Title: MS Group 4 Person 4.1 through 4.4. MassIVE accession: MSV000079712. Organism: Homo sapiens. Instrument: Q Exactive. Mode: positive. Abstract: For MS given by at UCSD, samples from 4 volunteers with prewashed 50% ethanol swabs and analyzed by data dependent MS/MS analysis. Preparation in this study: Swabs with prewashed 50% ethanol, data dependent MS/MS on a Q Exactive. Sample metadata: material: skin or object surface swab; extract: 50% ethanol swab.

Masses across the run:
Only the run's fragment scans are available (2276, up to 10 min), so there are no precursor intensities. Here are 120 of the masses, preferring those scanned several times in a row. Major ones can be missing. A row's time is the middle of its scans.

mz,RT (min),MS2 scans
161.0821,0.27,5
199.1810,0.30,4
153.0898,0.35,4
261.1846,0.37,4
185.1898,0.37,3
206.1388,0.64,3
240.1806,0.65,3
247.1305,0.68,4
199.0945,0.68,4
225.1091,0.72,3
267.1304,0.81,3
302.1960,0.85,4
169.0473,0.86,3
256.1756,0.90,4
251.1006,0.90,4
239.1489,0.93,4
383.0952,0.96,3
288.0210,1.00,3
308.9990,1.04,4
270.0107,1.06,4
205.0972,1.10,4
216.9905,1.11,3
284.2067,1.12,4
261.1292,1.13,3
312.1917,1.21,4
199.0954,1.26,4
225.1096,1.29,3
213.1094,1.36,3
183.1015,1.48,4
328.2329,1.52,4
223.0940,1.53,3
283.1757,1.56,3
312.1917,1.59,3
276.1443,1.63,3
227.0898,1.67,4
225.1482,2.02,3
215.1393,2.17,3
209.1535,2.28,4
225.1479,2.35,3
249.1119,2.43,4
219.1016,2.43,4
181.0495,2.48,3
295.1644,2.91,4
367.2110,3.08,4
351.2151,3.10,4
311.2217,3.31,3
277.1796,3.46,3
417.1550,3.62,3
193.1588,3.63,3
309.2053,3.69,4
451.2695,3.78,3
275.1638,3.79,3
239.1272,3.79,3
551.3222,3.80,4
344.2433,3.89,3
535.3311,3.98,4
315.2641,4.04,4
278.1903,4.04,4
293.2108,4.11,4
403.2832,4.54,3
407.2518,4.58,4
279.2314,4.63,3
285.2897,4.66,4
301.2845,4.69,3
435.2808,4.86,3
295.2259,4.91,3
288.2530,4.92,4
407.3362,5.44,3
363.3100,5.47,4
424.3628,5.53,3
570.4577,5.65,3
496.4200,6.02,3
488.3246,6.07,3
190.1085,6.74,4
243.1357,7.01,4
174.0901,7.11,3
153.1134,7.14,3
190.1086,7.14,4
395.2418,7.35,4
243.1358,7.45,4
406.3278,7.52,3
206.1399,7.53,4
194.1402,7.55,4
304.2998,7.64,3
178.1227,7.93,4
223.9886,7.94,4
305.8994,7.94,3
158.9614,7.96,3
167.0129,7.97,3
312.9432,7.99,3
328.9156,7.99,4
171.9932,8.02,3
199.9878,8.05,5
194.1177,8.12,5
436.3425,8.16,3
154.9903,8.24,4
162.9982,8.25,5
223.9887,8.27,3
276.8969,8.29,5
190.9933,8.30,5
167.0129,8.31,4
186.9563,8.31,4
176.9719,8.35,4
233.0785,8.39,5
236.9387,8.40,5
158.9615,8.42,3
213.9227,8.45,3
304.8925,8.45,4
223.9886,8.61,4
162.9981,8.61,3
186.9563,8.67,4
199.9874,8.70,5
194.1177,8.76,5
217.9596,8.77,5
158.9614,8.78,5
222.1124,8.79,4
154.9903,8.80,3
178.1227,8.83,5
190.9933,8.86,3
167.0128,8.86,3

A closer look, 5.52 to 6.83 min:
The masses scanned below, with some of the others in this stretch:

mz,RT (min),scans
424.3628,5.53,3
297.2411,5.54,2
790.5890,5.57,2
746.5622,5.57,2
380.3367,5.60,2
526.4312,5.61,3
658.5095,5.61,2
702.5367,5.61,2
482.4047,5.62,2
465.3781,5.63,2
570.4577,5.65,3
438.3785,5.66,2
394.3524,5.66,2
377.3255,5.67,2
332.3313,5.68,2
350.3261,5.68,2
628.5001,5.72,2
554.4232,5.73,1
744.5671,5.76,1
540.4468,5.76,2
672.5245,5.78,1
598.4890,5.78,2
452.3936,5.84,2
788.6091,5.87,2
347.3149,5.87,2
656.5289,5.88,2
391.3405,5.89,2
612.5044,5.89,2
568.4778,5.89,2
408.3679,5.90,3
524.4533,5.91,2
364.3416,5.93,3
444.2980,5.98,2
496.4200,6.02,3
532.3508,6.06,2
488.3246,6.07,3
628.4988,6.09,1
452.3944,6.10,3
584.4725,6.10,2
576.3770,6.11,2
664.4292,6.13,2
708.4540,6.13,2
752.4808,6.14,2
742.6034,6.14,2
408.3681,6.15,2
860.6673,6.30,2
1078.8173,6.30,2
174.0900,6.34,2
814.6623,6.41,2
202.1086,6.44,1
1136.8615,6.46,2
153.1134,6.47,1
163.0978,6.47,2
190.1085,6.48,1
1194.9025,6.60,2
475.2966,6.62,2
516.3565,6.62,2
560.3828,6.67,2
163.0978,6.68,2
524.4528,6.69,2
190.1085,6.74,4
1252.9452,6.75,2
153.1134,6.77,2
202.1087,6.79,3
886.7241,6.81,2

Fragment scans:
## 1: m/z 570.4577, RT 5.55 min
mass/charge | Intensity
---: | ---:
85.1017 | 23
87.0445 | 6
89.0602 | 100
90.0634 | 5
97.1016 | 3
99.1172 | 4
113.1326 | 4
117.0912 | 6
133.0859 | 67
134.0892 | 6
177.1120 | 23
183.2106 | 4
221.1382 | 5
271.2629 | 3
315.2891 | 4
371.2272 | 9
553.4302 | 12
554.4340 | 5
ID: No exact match. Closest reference: Polidocanol, CCCCCCCCCCCCOCCOCCOCCOCCOCCOCCOCCOCCOCCO ([M+NH4]+ 600.4681), shifted by -30.0106 (-CH2O). So [M+NH4]+ of C29H60O9. Treat the relationship as a lead only.
Peak assignments: 85.1017: C6H13+; 87.0445: C4H7O2+; 89.0602: C4H9O2+; 97.1016: C7H13+; 99.1172: C7H15+; 113.1326: C8H17+; 117.0912: C6H13O2+; 133.0859: C6H13O3+; 177.1120: C8H17O4+; 183.2106: C13H27+; 221.1382: C10H21O5+; 271.2629: C17H35O2+; 371.2272: C16H35O9+; 553.4302: C29H61O9+ (loss of NH3)

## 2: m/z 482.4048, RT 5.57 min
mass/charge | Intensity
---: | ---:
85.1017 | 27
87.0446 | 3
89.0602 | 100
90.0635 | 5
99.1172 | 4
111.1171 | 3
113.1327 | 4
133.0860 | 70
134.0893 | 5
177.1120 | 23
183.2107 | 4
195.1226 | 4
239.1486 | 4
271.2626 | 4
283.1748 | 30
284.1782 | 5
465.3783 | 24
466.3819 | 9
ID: C25H56NO7+; most likely C25H52O7 as [M+NH4]+. No structure assigned. Class: Organooxygen compounds.
Peak assignments: 85.1017: C6H13+; 99.1172: C7H15+; 239.1486: C10H23O6+; 283.1748: C12H27O7+; 465.3783: C25H53O7+ (loss of NH3)

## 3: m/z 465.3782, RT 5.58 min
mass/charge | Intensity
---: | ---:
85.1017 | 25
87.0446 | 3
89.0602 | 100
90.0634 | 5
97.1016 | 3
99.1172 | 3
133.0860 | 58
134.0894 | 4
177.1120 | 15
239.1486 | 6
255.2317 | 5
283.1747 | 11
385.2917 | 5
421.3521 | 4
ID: Elutes with scan 2, and together they fit one molecule, C25H52O7, as [M+NH4]+ there and [M+H]+ here. The ion is then C25H53O7+.
Peak assignments: 85.1017: C6H13+; 239.1486: C10H23O6+; 255.2317: C16H31O2+; 283.1747: C12H27O7+; 421.3521: C23H49O6+ (loss of C2H4O)

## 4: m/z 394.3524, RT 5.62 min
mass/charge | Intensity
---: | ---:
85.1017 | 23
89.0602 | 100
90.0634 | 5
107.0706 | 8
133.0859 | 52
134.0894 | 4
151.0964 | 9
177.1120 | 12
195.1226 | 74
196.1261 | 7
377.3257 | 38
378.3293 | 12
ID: C21H48NO5+; most likely C21H44O5 as [M+NH4]+. No structure assigned. Class: Organooxygen compounds.
Peak assignments: 85.1017: C6H13+; 107.0706: C4H11O3+; 151.0964: C6H15O4+; 195.1226: C8H19O5+; 377.3257: C21H45O5+ (loss of NH3)

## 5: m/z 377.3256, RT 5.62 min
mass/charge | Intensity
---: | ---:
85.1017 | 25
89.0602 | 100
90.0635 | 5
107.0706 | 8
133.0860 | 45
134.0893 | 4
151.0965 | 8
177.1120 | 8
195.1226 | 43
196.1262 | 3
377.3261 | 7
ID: Comes out with scan 4, and the two masses fit one molecule, C21H44O5, as [M+NH4]+ there and [M+H]+ here. So this ion is probably C21H45O5+.
Peak assignments: 85.1017: C6H13+; 107.0706: C4H11O3+; 151.0965: C6H15O4+; 195.1226: C8H19O5+; 377.3261: C21H45O5+ precursor

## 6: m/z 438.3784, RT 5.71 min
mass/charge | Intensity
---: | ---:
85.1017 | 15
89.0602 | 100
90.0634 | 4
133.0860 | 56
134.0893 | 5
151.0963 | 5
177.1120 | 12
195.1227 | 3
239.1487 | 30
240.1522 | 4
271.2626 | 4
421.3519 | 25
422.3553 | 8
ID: C23H52NO6+; most likely C23H48O6 as [M+NH4]+. No structure assigned. Class: Organooxygen compounds.
Peak assignments: 85.1017: C6H13+; 151.0963: C6H15O4+; 239.1487: C10H23O6+; 421.3519: C23H49O6+ (loss of NH3)

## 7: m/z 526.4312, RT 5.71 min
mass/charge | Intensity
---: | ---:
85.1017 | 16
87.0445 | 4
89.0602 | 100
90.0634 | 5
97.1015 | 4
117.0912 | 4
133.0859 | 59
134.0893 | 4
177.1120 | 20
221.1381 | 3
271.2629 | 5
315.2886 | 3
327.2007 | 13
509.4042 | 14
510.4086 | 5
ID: C27H60NO8+; most likely C27H56O8 as [M+NH4]+. No structure assigned. Class: Organooxygen compounds.
Peak assignments: 85.1017: C6H13+; 117.0912: C6H13O2+; 271.2629: C17H35O2+; 327.2007: C14H31O8+; 509.4042: C27H57O8+ (loss of NH3)
Candidates for C27H56O8 [M+NH4]+, with the chance of each: CCCCCCCCCCCCCOCCOCCOCCOCCOCCOCCOCCO, p=0.19; CCCCCCCCCCCC(C)OCCOCCOCCOCCOCCOCCOCCO (in silico), p=0.10; not listed, p=0.71

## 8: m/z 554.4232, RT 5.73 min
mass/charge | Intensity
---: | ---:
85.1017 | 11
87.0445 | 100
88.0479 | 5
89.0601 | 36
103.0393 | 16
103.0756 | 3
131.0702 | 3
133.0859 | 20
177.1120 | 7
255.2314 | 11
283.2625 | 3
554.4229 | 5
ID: C28H60NO9+; most likely C28H56O9 as [M+NH4]+. No structure assigned.
Peak assignments: 85.1017: C6H13+; 87.0445: C4H7O2+; 89.0601: C4H9O2+; 103.0393: C4H7O3+; 133.0859: C6H13O3+; 177.1120: C8H17O4+; 255.2314: C16H31O2+; 554.4229: C28H60NO9+ precursor
Candidates for C28H56O9 [M+NH4]+, with the chance of each: CCCCCCCCCCCCOCCOCCOCCOCCOCCOCCOCCOC(C)=O, p=0.38; not listed, p=0.62

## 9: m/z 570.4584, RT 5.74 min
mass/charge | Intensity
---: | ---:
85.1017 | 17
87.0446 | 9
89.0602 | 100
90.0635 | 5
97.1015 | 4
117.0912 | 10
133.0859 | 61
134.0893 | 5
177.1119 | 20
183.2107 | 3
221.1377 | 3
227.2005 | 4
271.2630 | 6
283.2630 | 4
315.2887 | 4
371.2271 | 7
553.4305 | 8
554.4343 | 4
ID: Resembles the [M+NH4]+ spectrum of Polidocanol (CCCCCCCCCCCCOCCOCCOCCOCCOCCOCCOCCOCCOCCO, m/z 600.4681); the precursor differs by -CH2O. Formula C29H60O9, [M+NH4]+. The formula is firmer than the structure.
Peak assignments: 85.1017: C6H13+; 87.0446: C4H7O2+; 89.0602: C4H9O2+; 97.1015: C7H13+; 117.0912: C6H13O2+; 133.0859: C6H13O3+; 177.1119: C8H17O4+; 183.2107: C13H27+; 221.1377: C10H21O5+; 271.2630: C17H35O2+; 371.2271: C16H35O9+; 553.4305: C29H61O9+ (loss of NH3)

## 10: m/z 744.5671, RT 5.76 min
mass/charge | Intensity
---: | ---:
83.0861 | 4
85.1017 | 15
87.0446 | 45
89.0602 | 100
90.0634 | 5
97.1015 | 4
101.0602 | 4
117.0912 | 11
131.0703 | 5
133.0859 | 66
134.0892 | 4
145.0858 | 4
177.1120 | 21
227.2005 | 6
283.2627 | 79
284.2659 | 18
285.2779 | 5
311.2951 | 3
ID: Fragments with one fitting formula: 133.0859 C6H13O3+, 131.0703 C6H11O3+, 117.0912 C6H13O2+, 89.0602 C4H9O2+, 87.0446 C4H7O2+, 85.1017 C6H13+. No confident formula. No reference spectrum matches.

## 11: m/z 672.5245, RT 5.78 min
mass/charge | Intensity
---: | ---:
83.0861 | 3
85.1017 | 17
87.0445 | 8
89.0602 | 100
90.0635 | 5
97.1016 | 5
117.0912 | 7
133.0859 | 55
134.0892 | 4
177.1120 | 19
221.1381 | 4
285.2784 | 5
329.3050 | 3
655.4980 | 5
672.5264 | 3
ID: C34H74NO11+; most likely C34H70O11 as [M+NH4]+. No structure assigned. Class: Organooxygen compounds.
Peak assignments: 85.1017: C6H13+; 87.0445: C4H7O2+; 89.0602: C4H9O2+; 97.1016: C7H13+; 117.0912: C6H13O2+; 133.0859: C6H13O3+; 177.1120: C8H17O4+; 285.2784: C18H37O2+; 655.4980: C34H71O11+ (loss of NH3); 672.5264: C34H74NO11+ precursor
Candidates for C34H70O11 [M+NH4]+, with the chance of each: CCCCCCCCCCCCCCOCCOCCOCCOCCOCCOCCOCCOCCOCCOCCO, p=0.50; not listed, p=0.50

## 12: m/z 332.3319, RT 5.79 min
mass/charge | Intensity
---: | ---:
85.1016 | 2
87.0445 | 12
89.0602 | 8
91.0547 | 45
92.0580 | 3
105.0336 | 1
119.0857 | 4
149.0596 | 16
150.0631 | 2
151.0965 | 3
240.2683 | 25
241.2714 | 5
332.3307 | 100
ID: Composition C23H42N+; not identified further. Class: Benzene and substituted derivatives.
Peak assignments: 85.1016: C6H13+; 91.0547: C7H7+; 119.0857: C9H11+; 240.2683: C16H34N+ (loss of C7H8); 332.3307: C23H42N+ precursor

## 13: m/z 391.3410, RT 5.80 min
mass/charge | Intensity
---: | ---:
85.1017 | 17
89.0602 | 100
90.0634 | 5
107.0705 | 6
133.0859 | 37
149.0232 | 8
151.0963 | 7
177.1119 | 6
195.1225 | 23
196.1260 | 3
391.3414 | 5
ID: Composition C22H47O5+; not identified further. Class: Organooxygen compounds.
Peak assignments: 85.1017: C6H13+; 107.0705: C4H11O3+; 151.0963: C6H15O4+; 195.1225: C8H19O5+; 391.3414: C22H47O5+ precursor

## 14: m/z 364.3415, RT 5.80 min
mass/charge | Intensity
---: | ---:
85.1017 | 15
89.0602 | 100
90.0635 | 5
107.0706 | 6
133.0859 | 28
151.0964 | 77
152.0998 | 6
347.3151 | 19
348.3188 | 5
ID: Tentatively 2-[2-(2-tetradecoxyethoxy)ethoxy]ethanol, CCCCCCCCCCCCCCOCCOCCOCCO or a related isomer (C20H42O4, [M+NH4]+). Class: Organooxygen compounds.
Peak assignments: 85.1017: C6H13+; 107.0706: C4H11O3+; 151.0964: C6H15O4+; 347.3151: C20H43O4+ (loss of NH3)

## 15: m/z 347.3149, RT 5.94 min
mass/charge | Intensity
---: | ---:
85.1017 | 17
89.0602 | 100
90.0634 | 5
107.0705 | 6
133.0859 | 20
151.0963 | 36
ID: Comes out with scan 14, and the two masses fit one molecule, C20H42O4, as [M+NH4]+ there and [M+H]+ here. So this ion is probably C20H43O4+.
Peak assignments: 85.1017: C6H13+; 107.0705: C4H11O3+; 151.0963: C6H15O4+

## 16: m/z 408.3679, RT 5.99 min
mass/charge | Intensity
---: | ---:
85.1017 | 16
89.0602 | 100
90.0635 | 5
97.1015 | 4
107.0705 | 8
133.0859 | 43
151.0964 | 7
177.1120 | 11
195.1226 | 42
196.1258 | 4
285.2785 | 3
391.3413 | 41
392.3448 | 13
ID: Tentatively 2-[2-[2-(2-tetradecoxyethoxy)ethoxy]ethoxy]ethanol, CCCCCCCCCCCCCCOCCOCCOCCOCCO or a related isomer (C22H46O5, [M+NH4]+). Class: Organooxygen compounds.
Peak assignments: 85.1017: C6H13+; 107.0705: C4H11O3+; 151.0964: C6H15O4+; 195.1226: C8H19O5+; 391.3413: C22H47O5+ (loss of NH3)

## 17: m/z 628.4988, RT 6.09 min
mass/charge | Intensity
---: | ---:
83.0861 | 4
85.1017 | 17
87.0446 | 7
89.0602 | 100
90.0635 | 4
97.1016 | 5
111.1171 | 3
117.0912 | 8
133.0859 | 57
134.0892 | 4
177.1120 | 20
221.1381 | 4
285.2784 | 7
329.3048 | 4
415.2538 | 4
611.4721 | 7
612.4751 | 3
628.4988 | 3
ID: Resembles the [M+NH4]+ spectrum of Polidocanol (CCCCCCCCCCCCOCCOCCOCCOCCOCCOCCOCCOCCOCCO, m/z 600.4681); the precursor differs by +C2H4. Formula C32H66O10, [M+NH4]+. Reads as C2H4 more (chain two carbons longer, or two methyls). The link is tentative.
Peak assignments: 83.0861: C6H11+; 85.1017: C6H13+; 87.0446: C4H7O2+; 89.0602: C4H9O2+; 97.1016: C7H13+; 111.1171: C8H15+; 117.0912: C6H13O2+; 133.0859: C6H13O3+; 177.1120: C8H17O4+; 221.1381: C10H21O5+; 285.2784: C18H37O2+; 329.3048: C20H41O3+; 415.2538: C18H39O10+; 611.4721: C32H67O10+ (loss of NH3); 628.4988: C32H70NO10+ precursor

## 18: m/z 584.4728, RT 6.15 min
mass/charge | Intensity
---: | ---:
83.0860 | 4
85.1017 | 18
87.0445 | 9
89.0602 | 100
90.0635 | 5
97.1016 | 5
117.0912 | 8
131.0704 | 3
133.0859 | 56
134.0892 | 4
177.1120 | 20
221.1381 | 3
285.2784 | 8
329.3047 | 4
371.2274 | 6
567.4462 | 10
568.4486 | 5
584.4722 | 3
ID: Composition C30H66NO9+; not identified further. Class: Organooxygen compounds.
Peak assignments: 85.1017: C6H13+; 87.0445: C4H7O2+; 89.0602: C4H9O2+; 97.1016: C7H13+; 117.0912: C6H13O2+; 133.0859: C6H13O3+; 177.1120: C8H17O4+; 285.2784: C18H37O2+; 371.2274: C16H35O9+; 567.4462: C30H63O9+ (loss of NH3); 584.4722: C30H66NO9+ precursor

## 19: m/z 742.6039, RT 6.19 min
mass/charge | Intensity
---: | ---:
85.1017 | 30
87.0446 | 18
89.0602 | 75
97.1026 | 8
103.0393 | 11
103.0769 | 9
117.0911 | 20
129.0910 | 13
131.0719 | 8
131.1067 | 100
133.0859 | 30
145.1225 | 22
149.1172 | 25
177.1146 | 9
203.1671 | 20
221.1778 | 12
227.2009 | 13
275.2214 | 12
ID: Composition C39H84NO11+; not identified further. Class: Organooxygen compounds.
Peak assignments: 85.1017: C6H13+; 87.0446: C4H7O2+; 103.0393: C4H7O3+; 117.0911: C6H13O2+; 129.0910: C7H13O2+; 131.1067: C7H15O2+; 145.1225: C8H17O2+; 149.1172: C7H17O3+; 203.1671: C14H21N+•; 221.1778: C14H23NO+•; 227.2009: C14H27O2+; 275.2214: C15H31O4+

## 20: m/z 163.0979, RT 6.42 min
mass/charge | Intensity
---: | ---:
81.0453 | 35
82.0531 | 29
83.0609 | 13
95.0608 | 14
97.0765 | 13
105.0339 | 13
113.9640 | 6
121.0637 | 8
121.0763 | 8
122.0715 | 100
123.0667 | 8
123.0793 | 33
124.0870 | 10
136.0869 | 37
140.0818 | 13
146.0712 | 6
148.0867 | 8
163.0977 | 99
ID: Composition C8H11N4+; not identified further.
Peak assignments: 81.0453: C4H5N2+ (loss of C4H6N2); 83.0609: C4H7N2+ (loss of C4H4N2); 95.0608: C5H7N2+ (loss of C3H4N2); 97.0765: C5H9N2+ (loss of C3H2N2); 121.0763: C7H9N2+ (loss of CH2N2); 122.0715: C6H8N3+ (loss of C2H3N); 123.0667: C5H7N4+ (loss of C3H4); 123.0793: C6H9N3+•; 124.0870: C6H10N3+ (loss of C2HN); 136.0869: C7H10N3+ (loss of HCN); 146.0712: C8H8N3+ (loss of NH3); 163.0977: C8H11N4+ precursor

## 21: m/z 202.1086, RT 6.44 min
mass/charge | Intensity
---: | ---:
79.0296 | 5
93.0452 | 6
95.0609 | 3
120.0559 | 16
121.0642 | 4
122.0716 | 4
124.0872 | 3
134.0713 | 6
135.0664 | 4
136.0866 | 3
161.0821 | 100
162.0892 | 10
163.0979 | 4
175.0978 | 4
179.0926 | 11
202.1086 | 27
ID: Composition C10H12N5+; not identified further.
Peak assignments: 79.0296: C4H3N2+; 93.0452: C5H5N2+; 120.0559: C6H6N3+ (loss of C4H6N2); 122.0716: C6H8N3+ (loss of C4H4N2); 134.0713: C7H8N3+ (loss of C3H4N2); 135.0664: C6H7N4+ (loss of C4H5N); 161.0821: C8H9N4+ (loss of C2H3N); 163.0979: C8H11N4+ (loss of C2HN); 175.0978: C9H11N4+ (loss of HCN); 202.1086: C10H12N5+ precursor

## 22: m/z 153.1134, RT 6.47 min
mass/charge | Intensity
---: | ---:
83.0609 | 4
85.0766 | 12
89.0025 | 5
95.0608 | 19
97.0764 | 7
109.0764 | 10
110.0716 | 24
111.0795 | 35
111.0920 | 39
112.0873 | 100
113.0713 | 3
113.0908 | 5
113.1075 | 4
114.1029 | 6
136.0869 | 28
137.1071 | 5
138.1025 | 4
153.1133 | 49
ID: Composition C7H13N4+; not identified further.
Peak assignments: 83.0609: C4H7N2+ (loss of C3H6N2); 85.0766: C4H9N2+ (loss of C3H4N2); 95.0608: C5H7N2+ (loss of C2H6N2); 97.0764: C5H9N2+ (loss of C2H4N2); 109.0764: C6H9N2+ (loss of CH4N2); 110.0716: C5H8N3+ (loss of C2H5N); 111.0920: C6H11N2+ (loss of CH2N2); 112.0873: C5H10N3+ (loss of C2H3N); 114.1029: C5H12N3+ (loss of C2HN); 136.0869: C7H10N3+ (loss of NH3); 153.1133: C7H13N4+ precursor

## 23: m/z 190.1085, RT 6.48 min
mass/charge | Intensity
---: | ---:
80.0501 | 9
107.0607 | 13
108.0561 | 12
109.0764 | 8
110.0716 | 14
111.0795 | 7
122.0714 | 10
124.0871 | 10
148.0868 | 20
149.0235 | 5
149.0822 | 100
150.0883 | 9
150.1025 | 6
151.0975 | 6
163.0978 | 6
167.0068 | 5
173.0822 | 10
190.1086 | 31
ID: Composition C9H12N5+; not identified further.
Peak assignments: 80.0501: C5H6N+; 107.0607: C6H7N2+ (loss of C3H5N3); 108.0561: C5H6N3+ (loss of C4H6N2); 109.0764: C6H9N2+ (loss of C3H3N3); 110.0716: C5H8N3+ (loss of C4H4N2); 122.0714: C6H8N3+ (loss of C3H4N2); 124.0871: C6H10N3+ (loss of C3H2N2); 148.0868: C8H10N3+ (loss of CH2N2); 149.0822: C7H9N4+ (loss of C2H3N); 150.1025: C8H12N3+ (loss of CN2); 151.0975: C7H11N4+ (loss of C2HN); 163.0978: C8H11N4+ (loss of HCN); 173.0822: C9H9N4+ (loss of NH3); 190.1086: C9H12N5+ precursor

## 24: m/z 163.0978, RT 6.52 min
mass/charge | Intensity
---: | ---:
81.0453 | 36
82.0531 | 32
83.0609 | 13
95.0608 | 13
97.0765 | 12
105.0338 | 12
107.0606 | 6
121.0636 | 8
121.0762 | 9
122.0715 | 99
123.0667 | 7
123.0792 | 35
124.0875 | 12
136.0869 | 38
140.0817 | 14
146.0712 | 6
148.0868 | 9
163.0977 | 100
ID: Composition C8H11N4+; not identified further.
Peak assignments: 81.0453: C4H5N2+ (loss of C4H6N2); 83.0609: C4H7N2+ (loss of C4H4N2); 95.0608: C5H7N2+ (loss of C3H4N2); 97.0765: C5H9N2+ (loss of C3H2N2); 107.0606: C6H7N2+ (loss of C2H4N2); 121.0762: C7H9N2+ (loss of CH2N2); 122.0715: C6H8N3+ (loss of C2H3N); 123.0667: C5H7N4+ (loss of C3H4); 123.0792: C6H9N3+•; 124.0875: C6H10N3+ (loss of C2HN); 136.0869: C7H10N3+ (loss of HCN); 146.0712: C8H8N3+ (loss of NH3); 163.0977: C8H11N4+ precursor

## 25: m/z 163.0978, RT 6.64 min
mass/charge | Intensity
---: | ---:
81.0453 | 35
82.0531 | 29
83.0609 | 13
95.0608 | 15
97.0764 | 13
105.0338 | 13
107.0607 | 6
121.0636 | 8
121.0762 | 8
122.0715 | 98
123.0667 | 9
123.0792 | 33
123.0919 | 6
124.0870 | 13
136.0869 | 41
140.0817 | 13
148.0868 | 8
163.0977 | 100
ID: Composition C8H11N4+; not identified further.
Peak assignments: 81.0453: C4H5N2+ (loss of C4H6N2); 83.0609: C4H7N2+ (loss of C4H4N2); 95.0608: C5H7N2+ (loss of C3H4N2); 97.0764: C5H9N2+ (loss of C3H2N2); 107.0607: C6H7N2+ (loss of C2H4N2); 121.0762: C7H9N2+ (loss of CH2N2); 122.0715: C6H8N3+ (loss of C2H3N); 123.0667: C5H7N4+ (loss of C3H4); 123.0792: C6H9N3+•; 123.0919: C7H11N2+ (loss of CN2); 124.0870: C6H10N3+ (loss of C2HN); 136.0869: C7H10N3+ (loss of HCN); 163.0977: C8H11N4+ precursor

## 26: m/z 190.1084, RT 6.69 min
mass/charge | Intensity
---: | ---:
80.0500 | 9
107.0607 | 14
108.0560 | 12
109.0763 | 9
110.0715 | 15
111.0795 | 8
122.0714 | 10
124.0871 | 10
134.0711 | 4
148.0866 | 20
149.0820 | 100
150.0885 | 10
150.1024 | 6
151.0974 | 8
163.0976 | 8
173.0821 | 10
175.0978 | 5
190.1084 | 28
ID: Composition C9H12N5+; not identified further.
Peak assignments: 80.0500: C5H6N+; 107.0607: C6H7N2+ (loss of C3H5N3); 108.0560: C5H6N3+ (loss of C4H6N2); 109.0763: C6H9N2+ (loss of C3H3N3); 110.0715: C5H8N3+ (loss of C4H4N2); 122.0714: C6H8N3+ (loss of C3H4N2); 124.0871: C6H10N3+ (loss of C3H2N2); 134.0711: C7H8N3+ (loss of C2H4N2); 148.0866: C8H10N3+ (loss of CH2N2); 149.0820: C7H9N4+ (loss of C2H3N); 150.1024: C8H12N3+ (loss of CN2); 151.0974: C7H11N4+ (loss of C2HN); 163.0976: C8H11N4+ (loss of HCN); 173.0821: C9H9N4+ (loss of NH3); 190.1084: C9H12N5+ precursor

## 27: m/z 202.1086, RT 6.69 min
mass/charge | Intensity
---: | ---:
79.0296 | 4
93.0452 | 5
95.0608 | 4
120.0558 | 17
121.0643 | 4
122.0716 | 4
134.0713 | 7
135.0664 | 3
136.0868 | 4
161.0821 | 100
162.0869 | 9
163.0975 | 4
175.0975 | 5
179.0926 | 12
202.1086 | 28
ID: Composition C10H12N5+; not identified further.
Peak assignments: 79.0296: C4H3N2+; 93.0452: C5H5N2+; 120.0558: C6H6N3+ (loss of C4H6N2); 122.0716: C6H8N3+ (loss of C4H4N2); 134.0713: C7H8N3+ (loss of C3H4N2); 136.0868: C7H10N3+ (loss of C3H2N2); 161.0821: C8H9N4+ (loss of C2H3N); 163.0975: C8H11N4+ (loss of C2HN); 175.0975: C9H11N4+ (loss of HCN); 202.1086: C10H12N5+ precursor

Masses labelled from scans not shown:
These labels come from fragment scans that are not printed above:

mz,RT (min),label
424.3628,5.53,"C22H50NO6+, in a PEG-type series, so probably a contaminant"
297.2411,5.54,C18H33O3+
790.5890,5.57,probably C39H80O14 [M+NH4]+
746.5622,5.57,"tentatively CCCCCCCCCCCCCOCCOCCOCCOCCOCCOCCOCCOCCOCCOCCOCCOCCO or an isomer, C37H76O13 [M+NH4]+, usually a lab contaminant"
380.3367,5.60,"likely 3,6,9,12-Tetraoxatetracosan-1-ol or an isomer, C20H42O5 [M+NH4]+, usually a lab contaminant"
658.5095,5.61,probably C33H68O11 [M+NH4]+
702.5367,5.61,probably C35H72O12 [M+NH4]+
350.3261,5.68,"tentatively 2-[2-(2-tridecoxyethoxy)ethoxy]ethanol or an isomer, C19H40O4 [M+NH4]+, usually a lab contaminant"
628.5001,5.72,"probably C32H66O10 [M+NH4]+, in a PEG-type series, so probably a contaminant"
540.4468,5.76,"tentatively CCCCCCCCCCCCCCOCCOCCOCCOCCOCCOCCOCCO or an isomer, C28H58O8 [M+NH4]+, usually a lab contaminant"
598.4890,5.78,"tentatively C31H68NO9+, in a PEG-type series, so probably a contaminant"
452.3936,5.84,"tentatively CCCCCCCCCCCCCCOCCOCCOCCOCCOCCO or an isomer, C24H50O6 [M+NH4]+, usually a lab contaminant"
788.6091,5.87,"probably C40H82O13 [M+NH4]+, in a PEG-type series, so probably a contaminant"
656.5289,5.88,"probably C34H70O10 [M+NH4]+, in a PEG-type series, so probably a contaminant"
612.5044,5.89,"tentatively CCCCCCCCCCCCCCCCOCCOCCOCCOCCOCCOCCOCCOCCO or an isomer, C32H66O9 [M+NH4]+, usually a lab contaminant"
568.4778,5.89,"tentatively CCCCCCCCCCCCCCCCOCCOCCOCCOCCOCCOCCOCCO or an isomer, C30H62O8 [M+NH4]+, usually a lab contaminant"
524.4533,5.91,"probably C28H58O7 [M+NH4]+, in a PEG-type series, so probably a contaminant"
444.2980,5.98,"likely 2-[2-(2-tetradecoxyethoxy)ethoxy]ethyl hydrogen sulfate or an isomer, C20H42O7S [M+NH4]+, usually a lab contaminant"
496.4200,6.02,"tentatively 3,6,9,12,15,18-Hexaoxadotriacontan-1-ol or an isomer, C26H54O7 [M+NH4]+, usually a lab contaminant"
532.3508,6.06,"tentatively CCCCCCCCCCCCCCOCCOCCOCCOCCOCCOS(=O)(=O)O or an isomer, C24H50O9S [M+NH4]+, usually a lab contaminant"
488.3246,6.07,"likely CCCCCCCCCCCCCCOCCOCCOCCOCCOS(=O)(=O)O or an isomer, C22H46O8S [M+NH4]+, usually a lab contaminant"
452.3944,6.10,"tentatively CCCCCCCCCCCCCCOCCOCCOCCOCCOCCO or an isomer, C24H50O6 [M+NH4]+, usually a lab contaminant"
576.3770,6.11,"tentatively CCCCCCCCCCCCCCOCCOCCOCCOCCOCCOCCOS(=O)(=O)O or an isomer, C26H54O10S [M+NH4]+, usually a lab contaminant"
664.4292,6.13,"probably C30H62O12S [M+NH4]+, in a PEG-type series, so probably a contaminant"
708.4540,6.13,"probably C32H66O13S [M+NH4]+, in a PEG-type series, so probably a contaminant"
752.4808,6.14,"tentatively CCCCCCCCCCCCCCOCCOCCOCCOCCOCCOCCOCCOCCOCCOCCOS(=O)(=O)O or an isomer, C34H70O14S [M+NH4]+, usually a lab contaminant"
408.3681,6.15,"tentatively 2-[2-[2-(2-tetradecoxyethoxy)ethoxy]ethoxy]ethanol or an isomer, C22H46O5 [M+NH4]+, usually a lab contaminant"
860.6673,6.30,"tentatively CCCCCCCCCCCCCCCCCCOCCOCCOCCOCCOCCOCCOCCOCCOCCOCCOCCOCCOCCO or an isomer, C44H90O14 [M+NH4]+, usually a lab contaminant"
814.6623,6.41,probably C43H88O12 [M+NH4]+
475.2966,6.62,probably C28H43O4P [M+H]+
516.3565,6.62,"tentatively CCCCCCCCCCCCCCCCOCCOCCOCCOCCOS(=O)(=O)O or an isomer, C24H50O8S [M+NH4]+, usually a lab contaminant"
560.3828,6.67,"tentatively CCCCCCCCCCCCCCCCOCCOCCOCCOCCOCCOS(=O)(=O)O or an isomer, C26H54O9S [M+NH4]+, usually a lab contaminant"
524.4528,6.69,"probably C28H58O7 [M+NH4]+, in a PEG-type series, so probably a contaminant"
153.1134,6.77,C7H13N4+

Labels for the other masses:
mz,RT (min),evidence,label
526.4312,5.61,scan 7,"probably C27H56O8 [M+NH4]+, in a PEG-type series, so probably a contaminant"
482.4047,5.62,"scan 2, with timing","probably [M+NH4]+ of the molecule that gives 465.3781 (C25H52O7), in a PEG-type series, so probably a contaminant"
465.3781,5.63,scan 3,"probably C25H52O7 [M+H]+, in a PEG-type series, so probably a contaminant"
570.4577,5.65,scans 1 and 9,"probably C29H60O9 [M+NH4]+, in a PEG-type series, so probably a contaminant"
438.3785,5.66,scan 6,"probably C23H48O6 [M+NH4]+, in a PEG-type series, so probably a contaminant"
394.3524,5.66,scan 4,"probably C21H44O5 [M+NH4]+, in a PEG-type series, so probably a contaminant"
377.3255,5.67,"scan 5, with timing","probably [M+H]+ of the molecule that gives 394.3524 (C21H44O5), in a PEG-type series, so probably a contaminant"
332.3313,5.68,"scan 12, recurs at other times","C23H42N+ (perhaps background, or a peak's tail)"
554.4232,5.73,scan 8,probably C28H56O9 [M+NH4]+
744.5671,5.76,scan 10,no label
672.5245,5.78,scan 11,"probably C34H70O11 [M+NH4]+, in a PEG-type series, so probably a contaminant"
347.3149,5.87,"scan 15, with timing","probably [M+H]+ of the molecule that gives 364.3416 (tentatively 2-[2-(2-tetradecoxyethoxy)ethoxy]ethanol or an isomer), usually a lab contaminant"
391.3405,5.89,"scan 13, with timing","probably [M+H]+ of the molecule that gives 408.3679 (C22H46O5), usually a lab contaminant"
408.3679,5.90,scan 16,"tentatively 2-[2-[2-(2-tetradecoxyethoxy)ethoxy]ethoxy]ethanol or an isomer, C22H46O5 [M+NH4]+, usually a lab contaminant"
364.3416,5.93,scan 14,"tentatively 2-[2-(2-tetradecoxyethoxy)ethoxy]ethanol or an isomer, C20H42O4 [M+NH4]+, usually a lab contaminant"
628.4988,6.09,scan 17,"probably C32H66O10 [M+NH4]+, in a PEG-type series, so probably a contaminant"
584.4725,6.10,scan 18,"C30H66NO9+, in a PEG-type series, so probably a contaminant"
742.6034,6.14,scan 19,C39H84NO11+
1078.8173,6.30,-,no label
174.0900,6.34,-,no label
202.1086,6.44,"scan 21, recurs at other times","C10H12N5+ (perhaps background, or a peak's tail)"
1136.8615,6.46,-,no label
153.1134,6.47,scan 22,C7H13N4+
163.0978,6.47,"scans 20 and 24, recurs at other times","C8H11N4+ (perhaps background, or a peak's tail)"
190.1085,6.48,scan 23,C9H12N5+
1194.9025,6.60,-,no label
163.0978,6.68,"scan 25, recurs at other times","C8H11N4+ (perhaps background, or a peak's tail)"
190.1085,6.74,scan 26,C9H12N5+
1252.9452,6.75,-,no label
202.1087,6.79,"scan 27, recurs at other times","C10H12N5+ (perhaps background, or a peak's tail)"
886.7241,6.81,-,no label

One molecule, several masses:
- At 5.63 min, 2 masses probably come from one molecule, C25H52O7, in a PEG-type series, so probably a contaminant: 465.3781 [M+H]+ and 482.4047 [M+NH4]+.
- At 5.66 min, 2 masses probably come from one molecule, C21H44O5, in a PEG-type series, so probably a contaminant: 394.3524 [M+NH4]+ and 377.3255 [M+H]+.
- At 5.90 min, 2 masses probably come from one molecule, tentatively 2-[2-[2-(2-tetradecoxyethoxy)ethoxy]ethoxy]ethanol or an isomer (C22H46O5), usually a lab contaminant: 408.3679 [M+NH4]+ and 391.3405 [M+H]+.
- At 5.93 min, 2 masses probably come from one molecule, tentatively 2-[2-(2-tetradecoxyethoxy)ethoxy]ethanol or an isomer (C20H42O4), usually a lab contaminant: 364.3416 [M+NH4]+ and 347.3149 [M+H]+.